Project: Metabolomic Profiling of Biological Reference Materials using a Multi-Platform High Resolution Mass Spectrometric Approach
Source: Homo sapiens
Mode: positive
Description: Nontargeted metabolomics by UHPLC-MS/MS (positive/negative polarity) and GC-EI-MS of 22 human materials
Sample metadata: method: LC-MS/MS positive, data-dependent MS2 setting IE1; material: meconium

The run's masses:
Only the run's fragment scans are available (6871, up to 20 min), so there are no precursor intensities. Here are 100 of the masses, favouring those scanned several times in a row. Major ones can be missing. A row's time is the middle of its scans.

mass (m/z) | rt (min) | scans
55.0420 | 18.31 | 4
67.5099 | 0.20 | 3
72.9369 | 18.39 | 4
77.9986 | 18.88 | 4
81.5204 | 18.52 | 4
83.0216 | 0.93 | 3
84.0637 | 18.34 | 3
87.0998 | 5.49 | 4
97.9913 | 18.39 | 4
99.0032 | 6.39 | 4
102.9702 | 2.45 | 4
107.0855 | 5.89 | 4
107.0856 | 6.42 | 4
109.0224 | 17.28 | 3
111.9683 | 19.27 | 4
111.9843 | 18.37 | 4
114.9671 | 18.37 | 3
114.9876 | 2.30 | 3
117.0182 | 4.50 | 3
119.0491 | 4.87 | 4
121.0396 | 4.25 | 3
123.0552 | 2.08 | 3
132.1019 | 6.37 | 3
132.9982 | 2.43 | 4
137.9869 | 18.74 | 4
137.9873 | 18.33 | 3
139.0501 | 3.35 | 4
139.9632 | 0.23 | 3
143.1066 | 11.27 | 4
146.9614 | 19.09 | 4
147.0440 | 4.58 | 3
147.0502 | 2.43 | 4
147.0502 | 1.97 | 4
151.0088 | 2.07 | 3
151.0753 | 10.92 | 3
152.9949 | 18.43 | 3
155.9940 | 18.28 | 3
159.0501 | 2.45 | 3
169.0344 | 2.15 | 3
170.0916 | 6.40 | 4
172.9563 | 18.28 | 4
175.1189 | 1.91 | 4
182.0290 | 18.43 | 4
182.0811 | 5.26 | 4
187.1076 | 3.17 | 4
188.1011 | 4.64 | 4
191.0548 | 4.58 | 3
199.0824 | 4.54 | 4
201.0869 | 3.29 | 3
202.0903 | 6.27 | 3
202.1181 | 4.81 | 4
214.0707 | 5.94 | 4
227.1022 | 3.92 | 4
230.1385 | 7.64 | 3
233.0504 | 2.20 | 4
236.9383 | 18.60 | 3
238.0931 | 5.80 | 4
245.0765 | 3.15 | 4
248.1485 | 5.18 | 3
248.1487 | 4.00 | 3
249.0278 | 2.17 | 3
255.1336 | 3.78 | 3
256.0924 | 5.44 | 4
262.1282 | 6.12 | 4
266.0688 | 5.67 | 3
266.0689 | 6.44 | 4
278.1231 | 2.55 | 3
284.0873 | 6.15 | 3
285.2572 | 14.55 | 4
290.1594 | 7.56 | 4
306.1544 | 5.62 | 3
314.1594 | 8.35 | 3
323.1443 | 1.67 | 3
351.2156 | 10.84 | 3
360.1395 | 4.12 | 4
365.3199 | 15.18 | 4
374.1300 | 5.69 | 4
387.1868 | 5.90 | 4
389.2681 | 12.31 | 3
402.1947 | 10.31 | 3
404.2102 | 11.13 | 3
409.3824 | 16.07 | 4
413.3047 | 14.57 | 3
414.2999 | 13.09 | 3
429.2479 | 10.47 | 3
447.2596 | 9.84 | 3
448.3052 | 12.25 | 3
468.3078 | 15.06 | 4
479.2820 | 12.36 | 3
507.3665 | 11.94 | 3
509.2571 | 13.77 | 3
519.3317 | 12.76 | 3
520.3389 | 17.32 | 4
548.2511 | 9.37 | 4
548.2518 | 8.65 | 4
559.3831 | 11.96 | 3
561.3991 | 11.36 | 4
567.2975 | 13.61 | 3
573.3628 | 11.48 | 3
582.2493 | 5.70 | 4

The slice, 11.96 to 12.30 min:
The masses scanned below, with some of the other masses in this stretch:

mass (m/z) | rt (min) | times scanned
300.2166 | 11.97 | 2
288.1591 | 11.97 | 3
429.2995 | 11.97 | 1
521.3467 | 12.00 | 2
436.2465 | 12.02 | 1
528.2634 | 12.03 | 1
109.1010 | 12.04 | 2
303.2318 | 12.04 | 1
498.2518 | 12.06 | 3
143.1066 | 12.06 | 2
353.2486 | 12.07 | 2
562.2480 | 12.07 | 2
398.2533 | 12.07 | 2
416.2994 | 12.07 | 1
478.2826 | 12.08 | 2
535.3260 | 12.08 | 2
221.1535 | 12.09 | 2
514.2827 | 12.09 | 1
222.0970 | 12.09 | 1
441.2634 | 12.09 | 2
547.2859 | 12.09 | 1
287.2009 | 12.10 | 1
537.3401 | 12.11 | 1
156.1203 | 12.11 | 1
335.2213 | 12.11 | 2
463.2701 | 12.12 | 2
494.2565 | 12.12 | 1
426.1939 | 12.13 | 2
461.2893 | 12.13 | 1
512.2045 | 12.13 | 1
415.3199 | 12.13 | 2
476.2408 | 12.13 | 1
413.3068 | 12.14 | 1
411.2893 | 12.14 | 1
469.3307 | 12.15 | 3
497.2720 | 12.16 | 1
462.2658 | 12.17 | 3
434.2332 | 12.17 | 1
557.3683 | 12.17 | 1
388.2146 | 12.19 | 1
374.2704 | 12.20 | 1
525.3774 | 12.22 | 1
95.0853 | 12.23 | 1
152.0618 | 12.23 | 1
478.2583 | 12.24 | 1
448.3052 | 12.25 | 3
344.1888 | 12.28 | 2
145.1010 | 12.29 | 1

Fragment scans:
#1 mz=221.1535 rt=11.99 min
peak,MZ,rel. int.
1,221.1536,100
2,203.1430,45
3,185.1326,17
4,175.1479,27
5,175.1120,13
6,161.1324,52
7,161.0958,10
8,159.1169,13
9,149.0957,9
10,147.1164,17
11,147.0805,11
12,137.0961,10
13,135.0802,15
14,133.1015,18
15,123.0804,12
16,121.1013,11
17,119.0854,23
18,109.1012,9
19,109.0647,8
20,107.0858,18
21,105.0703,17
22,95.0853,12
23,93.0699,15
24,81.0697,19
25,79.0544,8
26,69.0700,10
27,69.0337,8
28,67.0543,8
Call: The ion is C14H21O2+. Confidence 1.00.
Peaks: m/z 221.1536 precursor; m/z 203.1430 C14H19O+; m/z 185.1326 C14H17+; m/z 175.1479 C13H19+; m/z 175.1120 C12H15O+; m/z 161.1324 C12H17+; m/z 161.0958 C11H13O+; m/z 159.1169 C12H15+; m/z 149.0957 C10H13O+; m/z 147.1164 C11H15+; m/z 147.0805 C10H11O+; m/z 137.0961 C9H13O+; m/z 135.0802 C9H11O+; m/z 133.1015 C10H13+; m/z 123.0804 C8H11O+; m/z 121.1013 C9H13+; m/z 119.0854 C9H11+; m/z 109.1012 C8H13+; m/z 109.0647 C7H9O+; m/z 107.0858 C8H11+; m/z 105.0703 C8H9+; m/z 95.0853 C7H11+; m/z 93.0699 C7H9+; m/z 81.0697 C6H9+; m/z 79.0544 C6H7+; m/z 69.0700 C5H9+; m/z 69.0337 C4H5O+; m/z 67.0543 C5H7+

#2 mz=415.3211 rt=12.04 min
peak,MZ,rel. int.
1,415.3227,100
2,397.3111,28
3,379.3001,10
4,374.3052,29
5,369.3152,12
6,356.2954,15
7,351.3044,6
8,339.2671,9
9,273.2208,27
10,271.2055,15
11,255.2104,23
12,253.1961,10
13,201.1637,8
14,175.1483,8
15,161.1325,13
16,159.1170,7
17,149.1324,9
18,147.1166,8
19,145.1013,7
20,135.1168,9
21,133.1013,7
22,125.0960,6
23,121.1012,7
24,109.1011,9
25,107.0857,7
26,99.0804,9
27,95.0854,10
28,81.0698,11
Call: Tentative composition C27H43O3+. Confidence 0.88. Likely class: Steroids and steroid derivatives. This scan alone may not settle the call.
Peaks: m/z 415.3227 precursor; m/z 397.3111 C27H41O2+; m/z 379.3001 C27H39O+; m/z 369.3152 C26H41O+; m/z 351.3044 C26H39+; m/z 339.2671 C24H35O+; m/z 273.2208 C19H29O+; m/z 271.2055 C19H27O+; m/z 255.2104 C19H27+; m/z 201.1637 C15H21+; m/z 175.1483 C13H19+; m/z 161.1325 C12H17+; m/z 159.1170 C12H15+; m/z 149.1324 C11H17+; m/z 147.1166 C11H15+; m/z 145.1013 C11H13+; m/z 135.1168 C10H15+; m/z 133.1013 C10H13+; m/z 125.0960 C8H13O+; m/z 121.1012 C9H13+; m/z 109.1011 C8H13+; m/z 107.0857 C8H11+; m/z 99.0804 C6H11O+; m/z 95.0854 C7H11+; m/z 81.0698 C6H9+

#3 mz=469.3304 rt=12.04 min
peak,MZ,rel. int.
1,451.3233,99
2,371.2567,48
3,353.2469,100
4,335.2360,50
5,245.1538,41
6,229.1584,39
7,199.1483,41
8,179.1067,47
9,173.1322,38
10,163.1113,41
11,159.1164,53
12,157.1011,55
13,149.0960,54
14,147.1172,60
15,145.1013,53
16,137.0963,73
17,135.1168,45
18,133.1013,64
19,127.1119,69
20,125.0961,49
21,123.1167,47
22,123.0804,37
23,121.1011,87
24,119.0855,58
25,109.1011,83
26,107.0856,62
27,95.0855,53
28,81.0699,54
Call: The ion is C30H45O4+. Confidence 1.00.
Peaks: m/z 371.2567 C24H35O3+; m/z 353.2469 C24H33O2+; m/z 335.2360 C24H31O+; m/z 245.1538 C16H21O2+; m/z 229.1584 C16H21O+; m/z 199.1483 C15H19+; m/z 179.1067 C11H15O2+; m/z 173.1322 C13H17+; m/z 163.1113 C11H15O+; m/z 159.1164 C12H15+; m/z 157.1011 C12H13+; m/z 149.0960 C10H13O+; m/z 147.1172 C11H15+; m/z 145.1013 C11H13+; m/z 137.0963 C9H13O+; m/z 135.1168 C10H15+; m/z 133.1013 C10H13+; m/z 127.1119 C8H15O+; m/z 125.0961 C8H13O+; m/z 123.1167 C9H15+; m/z 123.0804 C8H11O+; m/z 121.1011 C9H13+; m/z 119.0855 C9H11+; m/z 109.1011 C8H13+; m/z 107.0856 C8H11+; m/z 95.0855 C7H11+; m/z 81.0699 C6H9+

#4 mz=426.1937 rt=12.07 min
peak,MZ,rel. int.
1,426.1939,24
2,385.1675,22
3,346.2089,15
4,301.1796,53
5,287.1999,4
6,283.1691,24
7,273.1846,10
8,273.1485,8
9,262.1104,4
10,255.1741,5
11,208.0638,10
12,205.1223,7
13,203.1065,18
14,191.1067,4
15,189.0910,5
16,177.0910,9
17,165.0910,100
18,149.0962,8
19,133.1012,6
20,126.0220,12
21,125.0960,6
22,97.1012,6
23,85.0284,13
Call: C21H32NO6S+; most likely C21H31NO6S as [M+H]+. No structure assigned. Confidence 0.80.
Peaks: m/z 426.1939 precursor; m/z 385.1675 C19H29O6S+; m/z 301.1796 C19H25O3+; m/z 287.1999 C19H27O2+; m/z 283.1691 C19H23O2+; m/z 273.1846 C18H25O2+; m/z 273.1485 C17H21O3+; m/z 262.1104 C11H20NO4S+; m/z 255.1741 C18H23O+; m/z 208.0638 C7H14NO4S+; m/z 205.1223 C13H17O2+; m/z 203.1065 C13H15O2+; m/z 191.1067 C12H15O2+; m/z 189.0910 C12H13O2+; m/z 177.0910 C11H13O2+; m/z 165.0910 C10H13O2+; m/z 149.0962 C10H13O+; m/z 133.1012 C10H13+; m/z 126.0220 C2H8NO3S+; m/z 125.0960 C8H13O+; m/z 97.1012 C7H13+; m/z 85.0284 C4H5O2+

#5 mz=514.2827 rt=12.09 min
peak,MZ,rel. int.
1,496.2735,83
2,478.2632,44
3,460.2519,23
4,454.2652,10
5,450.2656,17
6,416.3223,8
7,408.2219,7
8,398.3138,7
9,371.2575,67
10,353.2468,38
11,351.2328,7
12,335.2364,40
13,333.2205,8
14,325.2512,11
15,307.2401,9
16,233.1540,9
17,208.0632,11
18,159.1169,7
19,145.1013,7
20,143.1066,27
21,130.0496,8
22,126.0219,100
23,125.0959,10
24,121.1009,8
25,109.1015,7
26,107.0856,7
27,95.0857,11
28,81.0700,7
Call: C26H44NO7S+; most likely C26H43NO7S as [M+H]+. No structure assigned. Confidence 0.91. Likely class: Steroids and steroid derivatives.
Structure candidates for C26H43NO7S [M+H]+, most likely first: CC(CCC(=O)NCCS(=O)(=O)O)C1CCC2C3C(=O)C(O)C4CC(O)CCC4(C)C3CCC12C (in silico), p=0.11; 7-oxo-taurodeoxycholate, CC(CCC(=O)NCCS(=O)(=O)O)C1CCC2C3C(=O)CC4CC(O)CCC4(C)C3CC(O)C12C, p=0.06; something else, p=0.83
Peaks: m/z 496.2735 C26H42NO6S+; m/z 478.2632 C26H40NO5S+; m/z 460.2519 C26H38NO4S+; m/z 450.2656 C25H40NO4S+; m/z 371.2575 C24H35O3+; m/z 353.2468 C24H33O2+; m/z 351.2328 C24H31O2+; m/z 335.2364 C24H31O+; m/z 333.2205 C24H29O+; m/z 233.1540 C15H21O2+; m/z 208.0632 C7H14NO4S+; m/z 159.1169 C12H15+; m/z 145.1013 C11H13+; m/z 143.1066 C8H15O2+; m/z 130.0496 C5H8NO3+; m/z 126.0219 C2H8NO3S+; m/z 125.0959 C8H13O+; m/z 121.1009 C9H13+; m/z 109.1015 C8H13+; m/z 107.0856 C8H11+; m/z 95.0857 C7H11+; m/z 81.0700 C6H9+

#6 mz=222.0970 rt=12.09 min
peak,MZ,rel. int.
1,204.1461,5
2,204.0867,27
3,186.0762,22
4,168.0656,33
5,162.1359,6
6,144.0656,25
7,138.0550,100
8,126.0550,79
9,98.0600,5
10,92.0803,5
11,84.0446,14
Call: Putatively N-acetylglucosamine (C8H15NO6, [M+H]+): CC(O)=NC1C(O)OC(CO)C(O)C1O Ambiguous: N-Acetyl-D-Mannosamine (CC(=O)NC(C=O)C(O)C(O)C(O)CO) fits too. Compound class: Organic oxygen compounds / Organooxygen compounds.
Peaks: m/z 204.0867 C8H14NO5+; m/z 186.0762 C8H12NO4+; m/z 168.0656 C8H10NO3+; m/z 144.0656 C6H10NO3+; m/z 138.0550 C7H8NO2+; m/z 126.0550 C6H8NO2+; m/z 98.0600 C5H8NO+; m/z 84.0446 C4H6NO+

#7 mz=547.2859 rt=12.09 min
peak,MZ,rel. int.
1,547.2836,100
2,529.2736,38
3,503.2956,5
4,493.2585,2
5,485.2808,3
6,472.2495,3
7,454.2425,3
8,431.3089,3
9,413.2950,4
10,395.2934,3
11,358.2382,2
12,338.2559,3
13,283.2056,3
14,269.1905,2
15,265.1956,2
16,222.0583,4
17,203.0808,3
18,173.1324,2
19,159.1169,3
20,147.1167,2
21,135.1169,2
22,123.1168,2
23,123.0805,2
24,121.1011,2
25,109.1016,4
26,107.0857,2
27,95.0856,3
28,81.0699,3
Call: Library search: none. No formula scored well. Precursor loses CO2 to 503.2956. Low-mass fragments fit 173.1324 C13H17+, 159.1169 C12H15+, 147.1167 C11H15+, 135.1169 C10H15+, 123.0805 C8H11O+, 121.1011 C9H13+, 109.1016 C8H13+, 107.0857 C8H11+, 95.0856 C7H11+, 81.0699 C6H9+.

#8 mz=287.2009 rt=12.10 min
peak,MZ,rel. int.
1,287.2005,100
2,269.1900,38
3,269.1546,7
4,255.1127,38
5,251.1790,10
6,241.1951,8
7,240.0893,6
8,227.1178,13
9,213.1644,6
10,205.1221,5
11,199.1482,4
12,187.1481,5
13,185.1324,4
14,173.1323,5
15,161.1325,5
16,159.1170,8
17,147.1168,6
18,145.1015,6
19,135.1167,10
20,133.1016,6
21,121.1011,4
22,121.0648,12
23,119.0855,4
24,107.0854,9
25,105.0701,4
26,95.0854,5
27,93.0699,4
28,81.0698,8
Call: The ion is C19H27O2+. Confidence 1.00.
Structure candidates, most likely first: 11-Ketoandrosterone, CC12CC(=O)C3C(CCC4CC(O)CCC43C)C1CCC2=O as [M+H-H2O]+, p=0.26; CC12CCC3C(CC=C4CCCCC43C)C1CC(=O)C2=O as [M+H]+, p=0.12; CC12CCC3C(CCC4CC(=O)C(=O)CC43C)C1CCC2O as [M+H-H2O]+, p=0.06; 3a,16a-Dihydroxyandrostenone, CC12CCC3C(CCC4CC(O)=CC(=O)C43C)C1CC(O)C2 as [M+H-H2O]+, p=0.05; something else, p=0.51
Peaks: m/z 287.2005 precursor; m/z 269.1900 C19H25O+; m/z 251.1790 C19H23+; m/z 241.1951 C18H25+; m/z 213.1644 C16H21+; m/z 205.1221 C13H17O2+; m/z 199.1482 C15H19+; m/z 187.1481 C14H19+; m/z 185.1324 C14H17+; m/z 173.1323 C13H17+; m/z 161.1325 C12H17+; m/z 159.1170 C12H15+; m/z 147.1168 C11H15+; m/z 145.1015 C11H13+; m/z 135.1167 C10H15+; m/z 133.1016 C10H13+; m/z 121.1011 C9H13+; m/z 121.0648 C8H9O+; m/z 119.0855 C9H11+; m/z 107.0854 C8H11+; m/z 105.0701 C8H9+; m/z 95.0854 C7H11+; m/z 93.0699 C7H9+; m/z 81.0698 C6H9+

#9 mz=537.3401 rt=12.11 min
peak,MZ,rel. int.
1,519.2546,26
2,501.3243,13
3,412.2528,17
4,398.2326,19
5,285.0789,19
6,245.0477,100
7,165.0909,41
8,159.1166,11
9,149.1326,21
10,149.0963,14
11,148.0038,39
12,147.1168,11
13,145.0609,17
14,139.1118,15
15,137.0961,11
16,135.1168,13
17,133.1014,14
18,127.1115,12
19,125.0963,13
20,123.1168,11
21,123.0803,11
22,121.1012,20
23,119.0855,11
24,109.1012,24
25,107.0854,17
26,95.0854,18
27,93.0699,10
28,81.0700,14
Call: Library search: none. No formula scored well. Low-mass fragments fit 159.1166 C12H15+, 149.1326 C11H17+, 149.0963 C10H13O+, 147.1168 C11H15+, 145.0609 C5H9N2O3+, 139.1118 C9H15O+, 137.0961 C9H13O+, 135.1168 C10H15+, 133.1014 C10H13+, 127.1115 C8H15O+, 125.0963 C8H13O+, 123.1168 C9H15+, 123.0803 C8H11O+, 121.1012 C9H13+, 119.0855 C9H11+, 109.1012 C8H13+, 107.0854 C8H11+, 95.0854 C7H11+, 93.0699 C7H9+, 81.0700 C6H9+.

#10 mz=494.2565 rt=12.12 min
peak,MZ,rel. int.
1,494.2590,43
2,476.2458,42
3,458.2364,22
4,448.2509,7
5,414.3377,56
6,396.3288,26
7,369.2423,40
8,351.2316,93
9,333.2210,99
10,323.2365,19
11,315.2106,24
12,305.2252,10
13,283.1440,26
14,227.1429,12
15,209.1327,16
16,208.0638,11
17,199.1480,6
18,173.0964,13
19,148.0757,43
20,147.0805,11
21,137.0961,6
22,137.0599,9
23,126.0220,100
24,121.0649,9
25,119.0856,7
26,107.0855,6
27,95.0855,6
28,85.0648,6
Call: The ion is C26H40NO6S+. Confidence 0.99. Likely class: Steroids and steroid derivatives.
Peaks: m/z 494.2590 precursor; m/z 476.2458 C26H38NO5S+; m/z 458.2364 C26H36NO4S+; m/z 448.2509 C25H38NO4S+; m/z 369.2423 C24H33O3+; m/z 351.2316 C24H31O2+; m/z 333.2210 C24H29O+; m/z 323.2365 C23H31O+; m/z 315.2106 C24H27+; m/z 227.1429 C16H19O+; m/z 209.1327 C16H17+; m/z 208.0638 C7H14NO4S+; m/z 199.1480 C15H19+; m/z 173.0964 C12H13O+; m/z 148.0757 C9H10NO+; m/z 147.0805 C10H11O+; m/z 137.0961 C9H13O+; m/z 137.0599 C8H9O2+; m/z 126.0220 C2H8NO3S+; m/z 121.0649 C8H9O+; m/z 119.0856 C9H11+; m/z 107.0855 C8H11+; m/z 95.0855 C7H11+; m/z 85.0648 C5H9O+

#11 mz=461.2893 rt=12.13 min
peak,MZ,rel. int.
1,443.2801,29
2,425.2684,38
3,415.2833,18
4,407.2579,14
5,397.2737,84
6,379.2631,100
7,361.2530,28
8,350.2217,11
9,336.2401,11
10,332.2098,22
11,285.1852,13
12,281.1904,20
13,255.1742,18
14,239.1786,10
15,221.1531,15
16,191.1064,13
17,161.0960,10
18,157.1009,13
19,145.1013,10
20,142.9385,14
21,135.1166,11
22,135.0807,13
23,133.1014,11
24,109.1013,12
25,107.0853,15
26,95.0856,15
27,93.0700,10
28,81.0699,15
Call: The ion is C27H41O6+. Confidence 1.00. Likely class: Steroids and steroid derivatives.
Peaks: m/z 443.2801 C27H39O5+; m/z 425.2684 C27H37O4+; m/z 415.2833 C26H39O4+; m/z 407.2579 C27H35O3+; m/z 397.2737 C26H37O3+; m/z 379.2631 C26H35O2+; m/z 361.2530 C26H33O+; m/z 285.1852 C19H25O2+; m/z 281.1904 C20H25O+; m/z 255.1742 C18H23O+; m/z 239.1786 C18H23+; m/z 221.1531 C14H21O2+; m/z 191.1064 C12H15O2+; m/z 161.0960 C11H13O+; m/z 157.1009 C12H13+; m/z 145.1013 C11H13+; m/z 135.1166 C10H15+; m/z 135.0807 C9H11O+; m/z 133.1014 C10H13+; m/z 109.1013 C8H13+; m/z 107.0853 C8H11+; m/z 95.0856 C7H11+; m/z 93.0700 C7H9+; m/z 81.0699 C6H9+

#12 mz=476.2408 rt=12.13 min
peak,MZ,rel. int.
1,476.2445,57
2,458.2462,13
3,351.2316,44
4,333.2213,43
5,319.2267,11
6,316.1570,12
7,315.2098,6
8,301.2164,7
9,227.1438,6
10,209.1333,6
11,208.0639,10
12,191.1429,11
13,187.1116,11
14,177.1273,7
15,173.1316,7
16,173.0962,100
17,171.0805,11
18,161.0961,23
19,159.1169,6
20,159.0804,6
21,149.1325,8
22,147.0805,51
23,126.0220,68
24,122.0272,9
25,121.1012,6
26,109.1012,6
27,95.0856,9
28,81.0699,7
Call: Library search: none. No formula scored well. Low-mass fragments fit 159.1169 C12H15+, 149.1325 C11H17+, 121.1012 C9H13+, 109.1012 C8H13+, 95.0856 C7H11+, 81.0699 C6H9+.

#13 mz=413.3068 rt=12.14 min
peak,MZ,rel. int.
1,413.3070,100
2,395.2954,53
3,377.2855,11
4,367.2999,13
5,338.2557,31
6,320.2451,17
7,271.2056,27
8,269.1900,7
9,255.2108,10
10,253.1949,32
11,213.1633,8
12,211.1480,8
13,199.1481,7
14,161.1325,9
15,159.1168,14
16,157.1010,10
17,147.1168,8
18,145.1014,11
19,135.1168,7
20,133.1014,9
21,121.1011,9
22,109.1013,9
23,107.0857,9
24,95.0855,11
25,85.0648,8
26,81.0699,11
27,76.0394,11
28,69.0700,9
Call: C27H41O3+; most likely C27H44O5 as [M+H-2H2O]+. No structure assigned. Confidence 0.74. Likely class: Steroids and steroid derivatives.
Peaks: m/z 413.3070 precursor; m/z 395.2954 C27H39O2+; m/z 367.2999 C26H39O+; m/z 271.2056 C19H27O+; m/z 269.1900 C19H25O+; m/z 255.2108 C19H27+; m/z 253.1949 C19H25+; m/z 213.1633 C16H21+; m/z 211.1480 C16H19+; m/z 199.1481 C15H19+; m/z 161.1325 C12H17+; m/z 159.1168 C12H15+; m/z 157.1010 C12H13+; m/z 147.1168 C11H15+; m/z 145.1014 C11H13+; m/z 135.1168 C10H15+; m/z 133.1014 C10H13+; m/z 121.1011 C9H13+; m/z 109.1013 C8H13+; m/z 107.0857 C8H11+; m/z 95.0855 C7H11+; m/z 85.0648 C5H9O+; m/z 81.0699 C6H9+; m/z 69.0700 C5H9+

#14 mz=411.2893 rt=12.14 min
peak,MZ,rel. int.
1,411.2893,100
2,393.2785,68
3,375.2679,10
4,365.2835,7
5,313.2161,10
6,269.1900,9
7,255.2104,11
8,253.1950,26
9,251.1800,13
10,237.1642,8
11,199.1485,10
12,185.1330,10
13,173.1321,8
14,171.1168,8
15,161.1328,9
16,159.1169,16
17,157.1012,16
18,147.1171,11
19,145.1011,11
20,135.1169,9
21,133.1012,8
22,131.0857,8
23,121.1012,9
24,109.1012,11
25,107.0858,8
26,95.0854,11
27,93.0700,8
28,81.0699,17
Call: The ion is C27H39O3+. Confidence 1.00.
Peaks: m/z 411.2893 precursor; m/z 393.2785 C27H37O2+; m/z 375.2679 C27H35O+; m/z 365.2835 C26H37O+; m/z 313.2161 C21H29O2+; m/z 269.1900 C19H25O+; m/z 255.2104 C19H27+; m/z 253.1950 C19H25+; m/z 251.1800 C19H23+; m/z 237.1642 C18H21+; m/z 199.1485 C15H19+; m/z 185.1330 C14H17+; m/z 173.1321 C13H17+; m/z 171.1168 C13H15+; m/z 161.1328 C12H17+; m/z 159.1169 C12H15+; m/z 157.1012 C12H13+; m/z 147.1171 C11H15+; m/z 145.1011 C11H13+; m/z 135.1169 C10H15+; m/z 133.1012 C10H13+; m/z 131.0857 C10H11+; m/z 121.1012 C9H13+; m/z 109.1012 C8H13+; m/z 107.0858 C8H11+; m/z 95.0854 C7H11+; m/z 93.0700 C7H9+; m/z 81.0699 C6H9+

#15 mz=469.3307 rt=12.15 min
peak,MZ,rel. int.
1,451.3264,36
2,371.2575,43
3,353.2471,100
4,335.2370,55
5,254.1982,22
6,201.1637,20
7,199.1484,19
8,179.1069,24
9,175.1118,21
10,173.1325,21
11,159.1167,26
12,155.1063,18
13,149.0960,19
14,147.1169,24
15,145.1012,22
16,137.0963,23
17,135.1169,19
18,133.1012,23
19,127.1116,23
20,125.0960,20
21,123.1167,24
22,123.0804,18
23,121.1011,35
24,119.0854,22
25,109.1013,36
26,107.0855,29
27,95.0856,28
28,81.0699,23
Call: The ion is C30H45O4+. Confidence 1.00.
Peaks: m/z 371.2575 C24H35O3+; m/z 353.2471 C24H33O2+; m/z 335.2370 C24H31O+; m/z 201.1637 C15H21+; m/z 199.1484 C15H19+; m/z 179.1069 C11H15O2+; m/z 175.1118 C12H15O+; m/z 173.1325 C13H17+; m/z 159.1167 C12H15+; m/z 155.1063 C9H15O2+; m/z 149.0960 C10H13O+; m/z 147.1169 C11H15+; m/z 145.1012 C11H13+; m/z 137.0963 C9H13O+; m/z 135.1169 C10H15+; m/z 133.1012 C10H13+; m/z 127.1116 C8H15O+; m/z 125.0960 C8H13O+; m/z 123.1167 C9H15+; m/z 123.0804 C8H11O+; m/z 121.1011 C9H13+; m/z 119.0854 C9H11+; m/z 109.1013 C8H13+; m/z 107.0855 C8H11+; m/z 95.0856 C7H11+; m/z 81.0699 C6H9+

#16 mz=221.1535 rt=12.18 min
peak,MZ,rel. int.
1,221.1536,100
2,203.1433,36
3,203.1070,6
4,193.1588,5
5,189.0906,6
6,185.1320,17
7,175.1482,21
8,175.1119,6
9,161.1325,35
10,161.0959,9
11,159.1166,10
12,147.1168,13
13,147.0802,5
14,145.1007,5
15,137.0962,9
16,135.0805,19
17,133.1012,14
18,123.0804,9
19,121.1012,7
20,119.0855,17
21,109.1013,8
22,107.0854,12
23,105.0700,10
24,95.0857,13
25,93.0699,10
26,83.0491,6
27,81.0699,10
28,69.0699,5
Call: The ion is C14H21O2+. Confidence 0.99.
Peaks: m/z 221.1536 precursor; m/z 203.1433 C14H19O+; m/z 193.1588 C13H21O+; m/z 185.1320 C14H17+; m/z 175.1482 C13H19+; m/z 175.1119 C12H15O+; m/z 161.1325 C12H17+; m/z 161.0959 C11H13O+; m/z 159.1166 C12H15+; m/z 147.1168 C11H15+; m/z 147.0802 C10H11O+; m/z 145.1007 C11H13+; m/z 137.0962 C9H13O+; m/z 135.0805 C9H11O+; m/z 133.1012 C10H13+; m/z 123.0804 C8H11O+; m/z 121.1012 C9H13+; m/z 119.0855 C9H11+; m/z 109.1013 C8H13+; m/z 107.0854 C8H11+; m/z 105.0700 C8H9+; m/z 95.0857 C7H11+; m/z 93.0699 C7H9+; m/z 83.0491 C5H7O+; m/z 81.0699 C6H9+; m/z 69.0699 C5H9+

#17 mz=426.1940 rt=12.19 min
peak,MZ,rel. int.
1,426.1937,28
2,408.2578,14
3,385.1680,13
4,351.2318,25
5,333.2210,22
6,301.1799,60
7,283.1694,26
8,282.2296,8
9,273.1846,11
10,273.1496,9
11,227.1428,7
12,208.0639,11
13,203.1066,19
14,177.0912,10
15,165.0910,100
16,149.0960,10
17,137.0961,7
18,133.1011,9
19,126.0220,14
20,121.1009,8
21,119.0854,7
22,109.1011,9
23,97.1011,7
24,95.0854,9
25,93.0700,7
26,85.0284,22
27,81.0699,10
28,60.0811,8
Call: C21H32NO6S+; most likely C21H31NO6S as [M+H]+. No structure assigned. Confidence 0.77.
Peaks: m/z 426.1937 precursor; m/z 385.1680 C19H29O6S+; m/z 301.1799 C19H25O3+; m/z 283.1694 C19H23O2+; m/z 273.1846 C18H25O2+; m/z 227.1428 C16H19O+; m/z 208.0639 C7H14NO4S+; m/z 203.1066 C13H15O2+; m/z 177.0912 C11H13O2+; m/z 165.0910 C10H13O2+; m/z 149.0960 C10H13O+; m/z 137.0961 C9H13O+; m/z 133.1011 C10H13+; m/z 126.0220 C2H8NO3S+; m/z 121.1009 C9H13+; m/z 119.0854 C9H11+; m/z 109.1011 C8H13+; m/z 97.1011 C7H13+; m/z 95.0854 C7H11+; m/z 93.0700 C7H9+; m/z 85.0284 C4H5O2+; m/z 81.0699 C6H9+; m/z 60.0811 C3H10N+

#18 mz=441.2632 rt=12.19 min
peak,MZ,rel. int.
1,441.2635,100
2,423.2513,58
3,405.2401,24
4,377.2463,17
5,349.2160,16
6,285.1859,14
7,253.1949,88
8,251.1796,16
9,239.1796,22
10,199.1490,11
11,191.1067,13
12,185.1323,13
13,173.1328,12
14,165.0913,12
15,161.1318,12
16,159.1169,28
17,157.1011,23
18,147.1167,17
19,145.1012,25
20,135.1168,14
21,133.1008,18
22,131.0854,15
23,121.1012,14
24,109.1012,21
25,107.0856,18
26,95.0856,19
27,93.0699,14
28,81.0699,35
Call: The ion is C27H37O5+. Confidence 0.99. Likely class: Steroids and steroid derivatives.
Peaks: m/z 441.2635 precursor; m/z 423.2513 C27H35O4+; m/z 377.2463 C26H33O2+; m/z 349.2160 C24H29O2+; m/z 285.1859 C19H25O2+; m/z 253.1949 C19H25+; m/z 251.1796 C19H23+; m/z 239.1796 C18H23+; m/z 199.1490 C15H19+; m/z 191.1067 C12H15O2+; m/z 185.1323 C14H17+; m/z 173.1328 C13H17+; m/z 165.0913 C10H13O2+; m/z 161.1318 C12H17+; m/z 159.1169 C12H15+; m/z 157.1011 C12H13+; m/z 147.1167 C11H15+; m/z 145.1012 C11H13+; m/z 135.1168 C10H15+; m/z 133.1008 C10H13+; m/z 131.0854 C10H11+; m/z 121.1012 C9H13+; m/z 109.1012 C8H13+; m/z 107.0856 C8H11+; m/z 95.0856 C7H11+; m/z 93.0699 C7H9+; m/z 81.0699 C6H9+

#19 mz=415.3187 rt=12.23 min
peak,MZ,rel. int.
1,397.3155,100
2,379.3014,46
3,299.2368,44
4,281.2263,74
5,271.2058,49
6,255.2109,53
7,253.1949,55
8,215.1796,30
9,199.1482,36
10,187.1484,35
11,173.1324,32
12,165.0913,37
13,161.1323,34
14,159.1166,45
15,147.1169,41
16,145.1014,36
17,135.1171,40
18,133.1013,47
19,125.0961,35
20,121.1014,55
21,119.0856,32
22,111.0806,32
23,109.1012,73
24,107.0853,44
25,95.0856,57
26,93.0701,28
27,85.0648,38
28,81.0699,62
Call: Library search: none. No formula scored well. Low-mass fragments fit 173.1324 C13H17+, 165.0913 C10H13O2+, 161.1323 C12H17+, 159.1166 C12H15+, 147.1169 C11H15+, 145.1014 C11H13+, 135.1171 C10H15+, 133.1013 C10H13+, 125.0961 C8H13O+, 121.1014 C9H13+, 119.0856 C9H11+, 111.0806 C7H11O+, 109.1012 C8H13+, 107.0853 C8H11+, 95.0856 C7H11+, 93.0701 C7H9+, 85.0648 C5H9O+, 81.0699 C6H9+.

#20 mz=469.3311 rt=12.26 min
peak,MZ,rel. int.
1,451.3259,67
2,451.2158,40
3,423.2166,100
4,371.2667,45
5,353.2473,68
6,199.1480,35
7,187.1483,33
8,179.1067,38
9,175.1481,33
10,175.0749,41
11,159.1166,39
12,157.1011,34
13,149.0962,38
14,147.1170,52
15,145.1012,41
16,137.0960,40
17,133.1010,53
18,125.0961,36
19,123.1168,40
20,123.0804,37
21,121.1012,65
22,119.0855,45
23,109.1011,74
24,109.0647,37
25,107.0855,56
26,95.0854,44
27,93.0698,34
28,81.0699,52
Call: The ion is C30H45O4+. This scan alone may not settle the call. Confidence 0.98.
Peaks: m/z 353.2473 C24H33O2+; m/z 199.1480 C15H19+; m/z 187.1483 C14H19+; m/z 179.1067 C11H15O2+; m/z 175.1481 C13H19+; m/z 175.0749 C11H11O2+; m/z 159.1166 C12H15+; m/z 157.1011 C12H13+; m/z 149.0962 C10H13O+; m/z 147.1170 C11H15+; m/z 145.1012 C11H13+; m/z 137.0960 C9H13O+; m/z 133.1010 C10H13+; m/z 125.0961 C8H13O+; m/z 123.1168 C9H15+; m/z 123.0804 C8H11O+; m/z 121.1012 C9H13+; m/z 119.0855 C9H11+; m/z 109.1011 C8H13+; m/z 109.0647 C7H9O+; m/z 107.0855 C8H11+; m/z 95.0854 C7H11+; m/z 93.0698 C7H9+; m/z 81.0699 C6H9+

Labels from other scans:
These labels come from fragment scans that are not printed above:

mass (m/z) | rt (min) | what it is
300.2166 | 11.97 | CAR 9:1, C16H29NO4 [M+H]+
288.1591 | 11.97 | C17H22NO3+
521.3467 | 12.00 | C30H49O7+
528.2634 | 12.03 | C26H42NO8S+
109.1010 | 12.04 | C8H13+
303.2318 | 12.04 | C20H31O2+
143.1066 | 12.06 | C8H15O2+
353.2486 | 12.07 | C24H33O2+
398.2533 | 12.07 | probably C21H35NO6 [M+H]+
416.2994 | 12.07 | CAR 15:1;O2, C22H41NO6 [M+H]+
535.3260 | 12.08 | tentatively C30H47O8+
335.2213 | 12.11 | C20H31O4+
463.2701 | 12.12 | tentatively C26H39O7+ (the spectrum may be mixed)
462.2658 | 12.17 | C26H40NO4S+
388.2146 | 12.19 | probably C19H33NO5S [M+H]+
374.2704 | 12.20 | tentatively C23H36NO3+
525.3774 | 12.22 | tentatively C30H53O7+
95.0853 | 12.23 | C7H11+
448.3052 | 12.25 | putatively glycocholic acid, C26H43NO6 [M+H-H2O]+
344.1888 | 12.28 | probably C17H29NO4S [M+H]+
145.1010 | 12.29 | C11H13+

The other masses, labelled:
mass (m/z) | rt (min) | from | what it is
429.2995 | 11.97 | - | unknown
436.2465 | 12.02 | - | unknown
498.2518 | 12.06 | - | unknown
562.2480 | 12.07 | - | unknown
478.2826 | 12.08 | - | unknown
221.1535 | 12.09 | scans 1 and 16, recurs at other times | C14H21O2+ (perhaps background, or a peak's tail)
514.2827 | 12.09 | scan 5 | probably C26H43NO7S [M+H]+
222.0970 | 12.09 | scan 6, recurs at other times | putatively N-acetylglucosamine or an isomer, C8H15NO6 [M+H]+ (perhaps background, or a peak's tail)
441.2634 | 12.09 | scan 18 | C27H37O5+
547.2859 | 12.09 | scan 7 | unknown
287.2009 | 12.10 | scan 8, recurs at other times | C19H27O2+ (perhaps background, or a peak's tail)
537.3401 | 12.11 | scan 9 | unknown
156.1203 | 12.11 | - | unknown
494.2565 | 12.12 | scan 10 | C26H40NO6S+
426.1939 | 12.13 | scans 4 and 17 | probably C21H31NO6S [M+H]+
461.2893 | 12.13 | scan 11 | C27H41O6+
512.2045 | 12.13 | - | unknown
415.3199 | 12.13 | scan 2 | tentatively C27H43O3+
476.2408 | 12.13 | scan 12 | unknown
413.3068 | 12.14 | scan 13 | probably C27H44O5 [M+H-2H2O]+
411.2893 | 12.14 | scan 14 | C27H39O3+
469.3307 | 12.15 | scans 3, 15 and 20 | C30H45O4+
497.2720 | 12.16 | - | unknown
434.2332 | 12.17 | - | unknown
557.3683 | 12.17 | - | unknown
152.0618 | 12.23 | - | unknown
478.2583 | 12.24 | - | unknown